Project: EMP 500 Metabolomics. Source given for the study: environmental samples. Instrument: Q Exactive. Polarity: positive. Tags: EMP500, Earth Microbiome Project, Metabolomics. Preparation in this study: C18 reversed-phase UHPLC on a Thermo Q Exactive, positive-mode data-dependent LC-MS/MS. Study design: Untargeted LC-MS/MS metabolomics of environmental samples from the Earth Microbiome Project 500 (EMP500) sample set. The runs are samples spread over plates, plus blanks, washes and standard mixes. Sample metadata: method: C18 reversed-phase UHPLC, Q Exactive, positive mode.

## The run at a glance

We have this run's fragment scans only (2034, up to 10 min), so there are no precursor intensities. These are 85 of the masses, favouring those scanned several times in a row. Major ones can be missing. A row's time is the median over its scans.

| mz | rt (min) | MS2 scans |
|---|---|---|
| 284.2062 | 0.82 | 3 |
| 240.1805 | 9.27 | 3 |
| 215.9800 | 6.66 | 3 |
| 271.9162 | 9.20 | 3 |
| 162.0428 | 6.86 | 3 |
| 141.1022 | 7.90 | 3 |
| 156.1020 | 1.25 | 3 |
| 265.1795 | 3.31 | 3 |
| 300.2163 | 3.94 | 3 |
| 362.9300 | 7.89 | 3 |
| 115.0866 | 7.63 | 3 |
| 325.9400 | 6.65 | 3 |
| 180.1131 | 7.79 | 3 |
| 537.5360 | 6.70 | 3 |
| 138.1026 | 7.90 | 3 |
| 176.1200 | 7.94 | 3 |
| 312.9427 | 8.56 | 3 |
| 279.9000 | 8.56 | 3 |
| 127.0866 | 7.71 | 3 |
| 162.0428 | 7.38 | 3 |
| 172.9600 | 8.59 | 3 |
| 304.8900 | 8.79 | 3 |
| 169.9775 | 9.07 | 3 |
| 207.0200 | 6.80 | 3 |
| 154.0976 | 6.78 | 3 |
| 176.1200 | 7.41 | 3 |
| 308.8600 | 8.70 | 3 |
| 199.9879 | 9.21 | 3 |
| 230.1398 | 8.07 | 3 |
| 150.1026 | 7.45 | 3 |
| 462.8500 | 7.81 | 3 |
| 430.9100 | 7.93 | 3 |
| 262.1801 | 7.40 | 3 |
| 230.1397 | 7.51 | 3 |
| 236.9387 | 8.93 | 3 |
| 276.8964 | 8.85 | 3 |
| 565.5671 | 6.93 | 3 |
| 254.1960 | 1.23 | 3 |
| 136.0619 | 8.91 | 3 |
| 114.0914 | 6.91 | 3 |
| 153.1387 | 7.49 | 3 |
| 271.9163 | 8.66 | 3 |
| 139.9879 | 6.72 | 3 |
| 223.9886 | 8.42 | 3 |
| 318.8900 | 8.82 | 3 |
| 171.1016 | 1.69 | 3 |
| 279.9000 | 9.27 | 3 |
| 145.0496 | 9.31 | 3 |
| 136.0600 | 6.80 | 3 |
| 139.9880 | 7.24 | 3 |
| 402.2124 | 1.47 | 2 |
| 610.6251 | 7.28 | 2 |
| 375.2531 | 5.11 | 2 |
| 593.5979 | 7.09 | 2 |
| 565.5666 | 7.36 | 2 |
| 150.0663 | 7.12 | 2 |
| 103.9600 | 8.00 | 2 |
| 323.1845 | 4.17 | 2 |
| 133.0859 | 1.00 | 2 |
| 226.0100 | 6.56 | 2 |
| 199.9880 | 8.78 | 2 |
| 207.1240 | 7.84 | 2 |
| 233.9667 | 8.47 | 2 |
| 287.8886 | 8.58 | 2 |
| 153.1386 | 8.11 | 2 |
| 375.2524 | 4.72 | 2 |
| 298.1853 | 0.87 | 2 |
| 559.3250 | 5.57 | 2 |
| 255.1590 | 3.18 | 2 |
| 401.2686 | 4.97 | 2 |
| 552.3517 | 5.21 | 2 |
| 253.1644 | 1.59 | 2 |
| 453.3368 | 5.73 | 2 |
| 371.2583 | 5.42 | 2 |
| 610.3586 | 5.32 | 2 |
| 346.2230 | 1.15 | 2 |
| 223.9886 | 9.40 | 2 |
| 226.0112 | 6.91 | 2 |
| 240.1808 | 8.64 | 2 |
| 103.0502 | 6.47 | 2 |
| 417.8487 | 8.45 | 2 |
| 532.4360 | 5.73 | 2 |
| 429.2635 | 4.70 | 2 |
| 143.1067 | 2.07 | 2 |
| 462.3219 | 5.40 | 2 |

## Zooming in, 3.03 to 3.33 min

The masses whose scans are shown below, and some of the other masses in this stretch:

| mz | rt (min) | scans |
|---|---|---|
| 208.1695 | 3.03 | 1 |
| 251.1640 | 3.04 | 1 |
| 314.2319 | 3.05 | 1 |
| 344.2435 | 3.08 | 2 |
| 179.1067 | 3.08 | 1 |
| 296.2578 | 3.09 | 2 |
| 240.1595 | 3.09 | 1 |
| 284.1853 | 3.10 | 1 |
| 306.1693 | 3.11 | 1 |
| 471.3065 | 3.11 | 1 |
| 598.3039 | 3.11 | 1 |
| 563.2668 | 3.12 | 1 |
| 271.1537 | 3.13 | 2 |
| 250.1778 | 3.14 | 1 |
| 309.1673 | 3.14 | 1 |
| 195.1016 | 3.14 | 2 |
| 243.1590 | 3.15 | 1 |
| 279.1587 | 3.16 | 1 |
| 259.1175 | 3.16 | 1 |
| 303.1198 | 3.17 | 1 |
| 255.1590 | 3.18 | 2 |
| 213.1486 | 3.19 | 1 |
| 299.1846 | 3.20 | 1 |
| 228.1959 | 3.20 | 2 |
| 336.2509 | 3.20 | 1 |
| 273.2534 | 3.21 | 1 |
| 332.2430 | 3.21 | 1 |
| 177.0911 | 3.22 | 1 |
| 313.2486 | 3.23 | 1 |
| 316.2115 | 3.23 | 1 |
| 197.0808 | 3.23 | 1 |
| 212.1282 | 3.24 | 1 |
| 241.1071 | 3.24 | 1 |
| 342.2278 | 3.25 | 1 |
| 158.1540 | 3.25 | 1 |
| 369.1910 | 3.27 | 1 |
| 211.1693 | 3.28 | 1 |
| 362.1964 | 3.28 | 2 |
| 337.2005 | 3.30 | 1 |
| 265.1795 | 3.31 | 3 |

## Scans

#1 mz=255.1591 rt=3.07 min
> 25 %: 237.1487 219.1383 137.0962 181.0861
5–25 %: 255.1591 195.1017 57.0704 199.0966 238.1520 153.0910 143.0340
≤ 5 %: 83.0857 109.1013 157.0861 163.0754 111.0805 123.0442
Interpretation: The ion is C14H23O4+.
Annotated peaks:
m/z 57.0704 C4H9+
m/z 83.0857 C6H11+
m/z 137.0962 C9H13O+
m/z 143.0340 C6H7O4+
m/z 153.0910 C9H13O2+
m/z 181.0861 C10H13O3+ (C4H10O lost)
m/z 195.1017 C11H15O3+ (C3H8O lost)
m/z 199.0966 C10H15O4+ (C4H8 lost)
m/z 219.1383 C14H19O2+ (2 H2O lost)
m/z 237.1487 C14H21O3+ (H2O lost)
m/z 255.1591 C14H23O4+ (precursor)

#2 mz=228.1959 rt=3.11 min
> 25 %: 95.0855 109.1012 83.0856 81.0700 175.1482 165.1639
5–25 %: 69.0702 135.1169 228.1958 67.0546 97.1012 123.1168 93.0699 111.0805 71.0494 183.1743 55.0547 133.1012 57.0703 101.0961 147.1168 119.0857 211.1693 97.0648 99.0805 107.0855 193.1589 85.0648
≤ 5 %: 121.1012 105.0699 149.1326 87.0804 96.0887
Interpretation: The ion is C13H26NO2+.
Annotated peaks:
m/z 55.0547 C4H7+
m/z 57.0703 C4H9+
m/z 67.0546 C5H7+
m/z 69.0702 C5H9+
m/z 71.0494 C4H7O+
m/z 81.0700 C6H9+
m/z 83.0856 C6H11+
m/z 85.0648 C5H9O+
m/z 93.0699 C7H9+
m/z 95.0855 C7H11+
m/z 97.0648 C6H9O+
m/z 97.1012 C7H13+
m/z 99.0805 C6H11O+
m/z 101.0961 C6H13O+
m/z 105.0699 C8H9+
m/z 107.0855 C8H11+
m/z 109.1012 C8H13+
m/z 111.0805 C7H11O+
m/z 119.0857 C9H11+
m/z 121.1012 C9H13+
m/z 123.1168 C9H15+
m/z 133.1012 C10H13+
m/z 135.1169 C10H15+
m/z 147.1168 C11H15+
m/z 165.1639 C12H21+ (CH5NO2 lost)
m/z 175.1482 C13H19+ (2 H2O + NH3 lost)
m/z 183.1743 C12H23O+ (CH3NO lost)
m/z 193.1589 C13H21O+ (H2O + NH3 lost)
m/z 211.1693 C13H23O2+ (NH3 lost)
m/z 228.1958 C13H26NO2+ (precursor)

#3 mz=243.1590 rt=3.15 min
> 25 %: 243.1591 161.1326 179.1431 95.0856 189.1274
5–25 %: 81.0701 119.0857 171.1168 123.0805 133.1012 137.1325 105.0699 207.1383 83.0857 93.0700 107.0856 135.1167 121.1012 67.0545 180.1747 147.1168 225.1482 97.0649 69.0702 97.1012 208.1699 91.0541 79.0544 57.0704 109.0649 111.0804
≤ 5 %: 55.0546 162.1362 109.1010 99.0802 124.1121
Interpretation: The ion is C13H23O4+.
Annotated peaks:
m/z 55.0546 C4H7+
m/z 57.0704 C4H9+
m/z 67.0545 C5H7+
m/z 69.0702 C5H9+
m/z 79.0544 C6H7+
m/z 81.0701 C6H9+
m/z 83.0857 C6H11+
m/z 91.0541 C7H7+
m/z 93.0700 C7H9+
m/z 95.0856 C7H11+
m/z 97.0649 C6H9O+
m/z 97.1012 C7H13+
m/z 99.0802 C6H11O+
m/z 105.0699 C8H9+
m/z 107.0856 C8H11+
m/z 109.0649 C7H9O+
m/z 109.1010 C8H13+
m/z 111.0804 C7H11O+
m/z 119.0857 C9H11+
m/z 121.1012 C9H13+
m/z 123.0805 C8H11O+
m/z 133.1012 C10H13+
m/z 135.1167 C10H15+
m/z 137.1325 C10H17+
m/z 147.1168 C11H15+
m/z 161.1326 C12H17+
m/z 171.1168 C13H15+
m/z 179.1431 C12H19O+ (CH2O2 + H2O lost)
m/z 189.1274 C13H17O+ (3 H2O lost)
m/z 207.1383 C13H19O2+ (2 H2O lost)
m/z 225.1482 C13H21O3+ (H2O lost)
m/z 243.1591 C13H23O4+ (precursor)

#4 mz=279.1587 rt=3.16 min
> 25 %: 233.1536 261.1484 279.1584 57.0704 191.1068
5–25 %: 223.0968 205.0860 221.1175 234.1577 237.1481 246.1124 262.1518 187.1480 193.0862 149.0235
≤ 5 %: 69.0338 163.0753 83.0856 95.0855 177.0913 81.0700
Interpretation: Ion C16H23O4+, likely [M+H]+ of C16H22O4; structure open.
Annotated peaks:
m/z 57.0704 C4H9+
m/z 69.0338 C4H5O+
m/z 83.0856 C6H11+
m/z 149.0235 C8H5O3+
m/z 163.0753 C10H11O2+
m/z 187.1480 C14H19+ (C2H4O4 lost)
m/z 191.1068 C12H15O2+ (C4H8O2 lost)
m/z 193.0862 C11H13O3+ (C5H10O lost)
m/z 205.0860 C12H13O3+ (C4H10O lost)
m/z 221.1175 C13H17O3+ (C3H6O lost)
m/z 223.0968 C12H15O4+ (C4H8 lost)
m/z 233.1536 C15H21O2+ (CH2O2 lost)
m/z 237.1481 C14H21O3+ (C2H2O lost)
m/z 261.1484 C16H21O3+ (H2O lost)
m/z 279.1584 C16H23O4+ (precursor)

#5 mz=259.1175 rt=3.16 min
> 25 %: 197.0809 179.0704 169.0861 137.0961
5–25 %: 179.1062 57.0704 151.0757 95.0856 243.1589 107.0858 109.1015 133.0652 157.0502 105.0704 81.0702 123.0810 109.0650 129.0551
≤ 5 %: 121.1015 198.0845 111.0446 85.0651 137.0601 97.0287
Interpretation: Best ion formula, uncertain: C12H19O6+. Another ion of the same compound would help confirm this.
Annotated peaks:
m/z 57.0704 C4H9+
m/z 81.0702 C6H9+
m/z 85.0651 C5H9O+
m/z 95.0856 C7H11+
m/z 105.0704 C8H9+
m/z 107.0858 C8H11+
m/z 109.0650 C7H9O+
m/z 109.1015 C8H13+
m/z 111.0446 C6H7O2+
m/z 121.1015 C9H13+
m/z 123.0810 C8H11O+
m/z 129.0551 C6H9O3+
m/z 133.0652 C9H9O+
m/z 137.0601 C8H9O2+
m/z 137.0961 C9H13O+
m/z 151.0757 C9H11O2+
m/z 157.0502 C7H9O4+
m/z 169.0861 C9H13O3+ (C3H6O3 lost)
m/z 179.0704 C10H11O3+
m/z 179.1062 C11H15O2+ (CH4O4 lost)
m/z 197.0809 C10H13O4+ (C2H6O2 lost)

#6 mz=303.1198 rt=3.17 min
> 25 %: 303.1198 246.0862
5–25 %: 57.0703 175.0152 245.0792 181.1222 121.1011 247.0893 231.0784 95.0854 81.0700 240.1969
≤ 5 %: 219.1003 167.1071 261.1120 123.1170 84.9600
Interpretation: Ion C15H20NaO5+, likely [M+Na]+ of C15H20O5; structure open.
Annotated peaks:
m/z 57.0703 C4H9+
m/z 81.0700 C6H9+
m/z 95.0854 C7H11+
m/z 121.1011 C9H13+
m/z 167.1071 C10H15O2+
m/z 181.1222 C11H17O2+
m/z 219.1003 C11H16NaO3+ (C4H4O2 lost)
m/z 245.0792 C12H14NaO4+ (C3H6O lost)
m/z 246.0862 C12H15NaO4+•
m/z 303.1198 C15H20NaO5+ (precursor)

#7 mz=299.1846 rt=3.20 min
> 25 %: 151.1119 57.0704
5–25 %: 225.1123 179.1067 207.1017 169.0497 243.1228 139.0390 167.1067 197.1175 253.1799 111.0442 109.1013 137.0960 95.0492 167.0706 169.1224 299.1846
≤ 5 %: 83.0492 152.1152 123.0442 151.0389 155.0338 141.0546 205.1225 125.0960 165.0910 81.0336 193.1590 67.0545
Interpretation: Best ion formula, uncertain: C16H27O5+.
Annotated peaks:
m/z 57.0704 C4H9+
m/z 83.0492 C5H7O+
m/z 95.0492 C6H7O+
m/z 109.1013 C8H13+
m/z 111.0442 C6H7O2+
m/z 123.0442 C7H7O2+
m/z 125.0960 C8H13O+
m/z 137.0960 C9H13O+
m/z 139.0390 C7H7O3+
m/z 141.0546 C7H9O3+
m/z 151.0389 C8H7O3+
m/z 151.1119 C10H15O+
m/z 155.0338 C7H7O4+
m/z 165.0910 C10H13O2+
m/z 167.0706 C9H11O3+
m/z 167.1067 C10H15O2+
m/z 169.0497 C8H9O4+
m/z 169.1224 C10H17O2+
m/z 179.1067 C11H15O2+
m/z 197.1175 C11H17O3+
m/z 205.1225 C13H17O2+
m/z 225.1123 C12H17O4+ (C4H10O lost)
m/z 243.1228 C12H19O5+ (C4H8 lost)
m/z 253.1799 C15H25O3+ (CH2O2 lost)
m/z 299.1846 C16H27O5+ (precursor)

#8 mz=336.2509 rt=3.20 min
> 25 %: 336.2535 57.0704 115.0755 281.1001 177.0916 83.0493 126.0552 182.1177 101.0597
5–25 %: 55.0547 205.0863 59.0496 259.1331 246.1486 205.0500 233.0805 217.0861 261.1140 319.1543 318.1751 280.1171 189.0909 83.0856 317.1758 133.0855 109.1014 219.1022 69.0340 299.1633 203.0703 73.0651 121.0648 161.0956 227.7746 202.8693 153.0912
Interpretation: Best ion formula, uncertain: C20H34NO3+. This scan alone may not settle the call.
Annotated peaks:
m/z 55.0547 C4H7+
m/z 57.0704 C4H9+
m/z 59.0496 C3H7O+
m/z 69.0340 C4H5O+
m/z 73.0651 C4H9O+
m/z 83.0493 C5H7O+
m/z 83.0856 C6H11+
m/z 101.0597 C5H9O2+
m/z 109.1014 C8H13+
m/z 115.0755 C6H11O2+
m/z 121.0648 C8H9O+
m/z 126.0552 C6H8NO2+
m/z 153.0912 C9H13O2+
m/z 161.0956 C11H13O+
m/z 177.0916 C11H13O2+
m/z 182.1177 C10H16NO2+
m/z 336.2535 C20H34NO3+ (precursor)

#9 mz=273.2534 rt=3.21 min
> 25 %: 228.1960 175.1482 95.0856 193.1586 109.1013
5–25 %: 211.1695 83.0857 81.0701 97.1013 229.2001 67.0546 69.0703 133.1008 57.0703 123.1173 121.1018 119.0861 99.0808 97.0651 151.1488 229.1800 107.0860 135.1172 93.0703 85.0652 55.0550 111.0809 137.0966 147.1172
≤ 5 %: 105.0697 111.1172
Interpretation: Neutral losses: C2H7N to 228.1960. By mass alone: 99.0808 C6H11O+, 97.1013 C7H13+, 95.0856 C7H11+, 85.0652 C5H9O+, 83.0857 C6H11+, 69.0703 C5H9+, 67.0546 C5H7+, 57.0703 C4H9+, 55.0550 C4H7+. Candidate ion formulas, none certain: C15H33N2O2+ 0.13. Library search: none.

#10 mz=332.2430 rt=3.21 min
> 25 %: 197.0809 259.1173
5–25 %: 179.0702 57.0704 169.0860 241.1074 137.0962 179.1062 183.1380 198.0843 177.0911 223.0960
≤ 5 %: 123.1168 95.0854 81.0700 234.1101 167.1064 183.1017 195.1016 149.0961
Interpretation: Best ion formula, uncertain: C17H34NO5+. This scan alone may not settle the call. Some main peaks are unassigned, so the spectrum may be mixed.

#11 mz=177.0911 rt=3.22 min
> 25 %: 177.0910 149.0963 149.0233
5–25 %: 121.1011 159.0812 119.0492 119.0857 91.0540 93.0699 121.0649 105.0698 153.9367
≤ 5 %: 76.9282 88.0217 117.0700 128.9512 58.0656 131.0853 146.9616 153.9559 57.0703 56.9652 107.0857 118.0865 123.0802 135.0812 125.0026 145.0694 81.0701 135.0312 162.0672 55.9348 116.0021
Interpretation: The ion is C11H13O2+.
Annotated peaks:
m/z 57.0703 C4H9+
m/z 91.0540 C7H7+ (C4H6O2 lost)
m/z 93.0699 C7H9+ (C4H4O2 lost)
m/z 105.0698 C8H9+ (C3H4O2 lost)
m/z 107.0857 C8H11+ (C3H2O2 lost)
m/z 117.0700 C9H9+ (C2H4O2 lost)
m/z 119.0492 C8H7O+ (C3H6O lost)
m/z 119.0857 C9H11+ (C2H2O2 lost)
m/z 121.0649 C8H9O+ (C3H4O lost)
m/z 121.1011 C9H13+ (C2O2 lost)
m/z 131.0853 C10H11+ (CH2O2 lost)
m/z 149.0963 C10H13O+ (CO lost)
m/z 159.0812 C11H11O+ (H2O lost)
m/z 177.0910 C11H13O2+ (precursor)

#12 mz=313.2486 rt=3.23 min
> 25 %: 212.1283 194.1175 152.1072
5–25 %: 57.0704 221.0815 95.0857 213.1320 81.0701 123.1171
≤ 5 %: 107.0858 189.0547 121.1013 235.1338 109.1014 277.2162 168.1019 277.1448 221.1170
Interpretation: Best ion formula, uncertain: C17H33N2O3+.
Annotated peaks:
m/z 57.0704 C4H9+
m/z 81.0701 C6H9+
m/z 95.0857 C7H11+
m/z 107.0858 C8H11+
m/z 121.1013 C9H13+
m/z 123.1171 C9H15+
m/z 152.1072 C9H14NO+
m/z 212.1283 C11H18NO3+

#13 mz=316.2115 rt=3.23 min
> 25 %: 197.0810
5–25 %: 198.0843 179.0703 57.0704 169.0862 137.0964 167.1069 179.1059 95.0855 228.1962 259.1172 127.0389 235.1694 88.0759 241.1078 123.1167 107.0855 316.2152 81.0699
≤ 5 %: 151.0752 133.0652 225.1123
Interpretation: Best ion formula, uncertain: C16H30NO5+. Some main peaks are unassigned, so the spectrum may be mixed.

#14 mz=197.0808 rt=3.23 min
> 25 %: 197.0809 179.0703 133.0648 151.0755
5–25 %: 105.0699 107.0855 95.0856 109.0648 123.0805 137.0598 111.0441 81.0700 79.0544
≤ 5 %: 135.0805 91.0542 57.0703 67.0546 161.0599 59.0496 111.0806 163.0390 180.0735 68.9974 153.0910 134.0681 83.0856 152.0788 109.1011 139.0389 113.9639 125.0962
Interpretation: The ion is C10H13O4+.
Annotated peaks:
m/z 57.0703 C4H9+
m/z 59.0496 C3H7O+
m/z 67.0546 C5H7+
m/z 68.9974 C3HO2+
m/z 79.0544 C6H7+
m/z 81.0700 C6H9+
m/z 91.0542 C7H7+
m/z 95.0856 C7H11+
m/z 105.0699 C8H9+ (C2H4O4 lost)
m/z 107.0855 C8H11+ (C2H2O4 lost)
m/z 109.0648 C7H9O+ (C3H4O3 lost)
m/z 111.0441 C6H7O2+ (C4H6O2 lost)
m/z 111.0806 C7H11O+ (C3H2O3 lost)
m/z 123.0805 C8H11O+ (C2H2O3 lost)
m/z 133.0648 C9H9O+ (CH2O2 + H2O lost)
m/z 135.0805 C9H11O+ (CH2O3 lost)
m/z 137.0598 C8H9O2+ (C2H4O2 lost)
m/z 151.0755 C9H11O2+ (CH2O2 lost)
m/z 153.0910 C9H13O2+ (CO2 lost)
m/z 161.0599 C10H9O2+ (2 H2O lost)
m/z 163.0390 C9H7O3+
m/z 179.0703 C10H11O3+ (H2O lost)
m/z 197.0809 C10H13O4+ (precursor)

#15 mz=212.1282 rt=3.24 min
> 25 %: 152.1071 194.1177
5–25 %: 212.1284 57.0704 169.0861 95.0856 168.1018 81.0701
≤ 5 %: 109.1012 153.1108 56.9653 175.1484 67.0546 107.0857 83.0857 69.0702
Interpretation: The ion is C11H18NO3+.
Annotated peaks:
m/z 57.0704 C4H9+
m/z 81.0701 C6H9+
m/z 95.0856 C7H11+
m/z 109.1012 C8H13+
m/z 152.1071 C9H14NO+ (C2H4O2 lost)
m/z 168.1018 C9H14NO2+ (C2H4O lost)
m/z 169.0861 C9H13O3+ (C2H5N lost)
m/z 194.1177 C11H16NO2+ (H2O lost)
m/z 212.1284 C11H18NO3+ (precursor)

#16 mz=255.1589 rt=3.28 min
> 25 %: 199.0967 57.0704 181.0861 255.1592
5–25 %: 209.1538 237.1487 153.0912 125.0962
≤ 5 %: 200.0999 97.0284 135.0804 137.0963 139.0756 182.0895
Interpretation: The ion is C14H23O4+.
Annotated peaks:
m/z 57.0704 C4H9+
m/z 97.0284 C5H5O2+
m/z 125.0962 C8H13O+
m/z 135.0804 C9H11O+
m/z 153.0912 C9H13O2+
m/z 181.0861 C10H13O3+ (C4H10O lost)
m/z 199.0967 C10H15O4+ (C4H8 lost)
m/z 209.1538 C13H21O2+ (CH2O2 lost)
m/z 237.1487 C14H21O3+ (H2O lost)
m/z 255.1592 C14H23O4+ (precursor)

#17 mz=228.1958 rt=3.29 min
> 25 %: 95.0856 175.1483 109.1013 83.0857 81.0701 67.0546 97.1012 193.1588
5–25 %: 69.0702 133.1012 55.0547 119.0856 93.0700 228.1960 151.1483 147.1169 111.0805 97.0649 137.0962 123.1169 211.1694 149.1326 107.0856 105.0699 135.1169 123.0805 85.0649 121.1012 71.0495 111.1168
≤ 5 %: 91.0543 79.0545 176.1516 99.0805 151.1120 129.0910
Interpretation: The ion is C13H26NO2+.
Annotated peaks:
m/z 55.0547 C4H7+
m/z 67.0546 C5H7+
m/z 69.0702 C5H9+
m/z 71.0495 C4H7O+
m/z 81.0701 C6H9+
m/z 83.0857 C6H11+
m/z 85.0649 C5H9O+
m/z 91.0543 C7H7+
m/z 93.0700 C7H9+
m/z 95.0856 C7H11+
m/z 97.0649 C6H9O+
m/z 97.1012 C7H13+
m/z 105.0699 C8H9+
m/z 107.0856 C8H11+
m/z 109.1013 C8H13+
m/z 111.0805 C7H11O+
m/z 111.1168 C8H15+
m/z 119.0856 C9H11+
m/z 121.1012 C9H13+
m/z 123.0805 C8H11O+
m/z 123.1169 C9H15+
m/z 133.1012 C10H13+
m/z 135.1169 C10H15+
m/z 147.1169 C11H15+
m/z 149.1326 C11H17+
m/z 151.1483 C11H19+ (C2H7NO2 lost)
m/z 175.1483 C13H19+ (2 H2O + NH3 lost)
m/z 193.1588 C13H21O+ (H2O + NH3 lost)
m/z 211.1694 C13H23O2+ (NH3 lost)
m/z 228.1960 C13H26NO2+ (precursor)

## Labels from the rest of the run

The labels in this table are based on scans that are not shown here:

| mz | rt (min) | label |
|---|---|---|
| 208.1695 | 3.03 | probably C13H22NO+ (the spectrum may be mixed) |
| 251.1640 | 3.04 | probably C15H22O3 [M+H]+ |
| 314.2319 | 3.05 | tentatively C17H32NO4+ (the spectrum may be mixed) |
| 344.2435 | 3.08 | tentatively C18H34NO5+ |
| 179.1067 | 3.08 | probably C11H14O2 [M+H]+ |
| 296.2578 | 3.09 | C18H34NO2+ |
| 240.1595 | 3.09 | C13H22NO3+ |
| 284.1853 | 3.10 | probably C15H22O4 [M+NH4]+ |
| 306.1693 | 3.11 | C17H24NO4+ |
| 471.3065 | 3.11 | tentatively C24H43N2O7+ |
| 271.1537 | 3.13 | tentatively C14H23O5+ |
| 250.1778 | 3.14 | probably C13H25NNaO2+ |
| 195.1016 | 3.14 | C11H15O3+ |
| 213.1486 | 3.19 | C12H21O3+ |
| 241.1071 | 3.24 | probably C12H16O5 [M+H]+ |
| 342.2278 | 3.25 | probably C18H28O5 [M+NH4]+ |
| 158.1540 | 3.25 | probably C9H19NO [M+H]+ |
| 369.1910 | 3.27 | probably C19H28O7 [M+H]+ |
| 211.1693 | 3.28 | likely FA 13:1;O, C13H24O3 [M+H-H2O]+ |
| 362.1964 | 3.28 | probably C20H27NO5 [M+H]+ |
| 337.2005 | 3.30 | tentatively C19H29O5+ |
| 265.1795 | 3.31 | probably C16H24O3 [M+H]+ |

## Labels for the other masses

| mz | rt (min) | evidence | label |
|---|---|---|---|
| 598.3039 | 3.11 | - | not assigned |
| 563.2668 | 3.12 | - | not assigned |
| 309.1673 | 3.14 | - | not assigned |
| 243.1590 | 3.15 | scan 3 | C13H23O4+ |
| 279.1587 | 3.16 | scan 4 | probably C16H22O4 [M+H]+ |
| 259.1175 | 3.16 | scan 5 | tentatively C12H19O6+ |
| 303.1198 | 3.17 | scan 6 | probably C15H20O5 [M+Na]+ |
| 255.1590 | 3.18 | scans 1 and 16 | C14H23O4+ |
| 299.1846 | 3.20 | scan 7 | tentatively C16H27O5+ |
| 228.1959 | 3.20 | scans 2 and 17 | C13H26NO2+ |
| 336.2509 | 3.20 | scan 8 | tentatively C20H34NO3+ |
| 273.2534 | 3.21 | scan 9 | not assigned |
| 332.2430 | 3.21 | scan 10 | tentatively C17H34NO5+ (the spectrum may be mixed) |
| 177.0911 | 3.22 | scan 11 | C11H13O2+ |
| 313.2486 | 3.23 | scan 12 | tentatively C17H33N2O3+ |
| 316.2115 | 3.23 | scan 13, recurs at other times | tentatively C16H30NO5+ (the spectrum may be mixed) (perhaps background, or a peak's tail) |
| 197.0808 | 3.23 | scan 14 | C10H13O4+ |
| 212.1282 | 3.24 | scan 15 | C11H18NO3+ |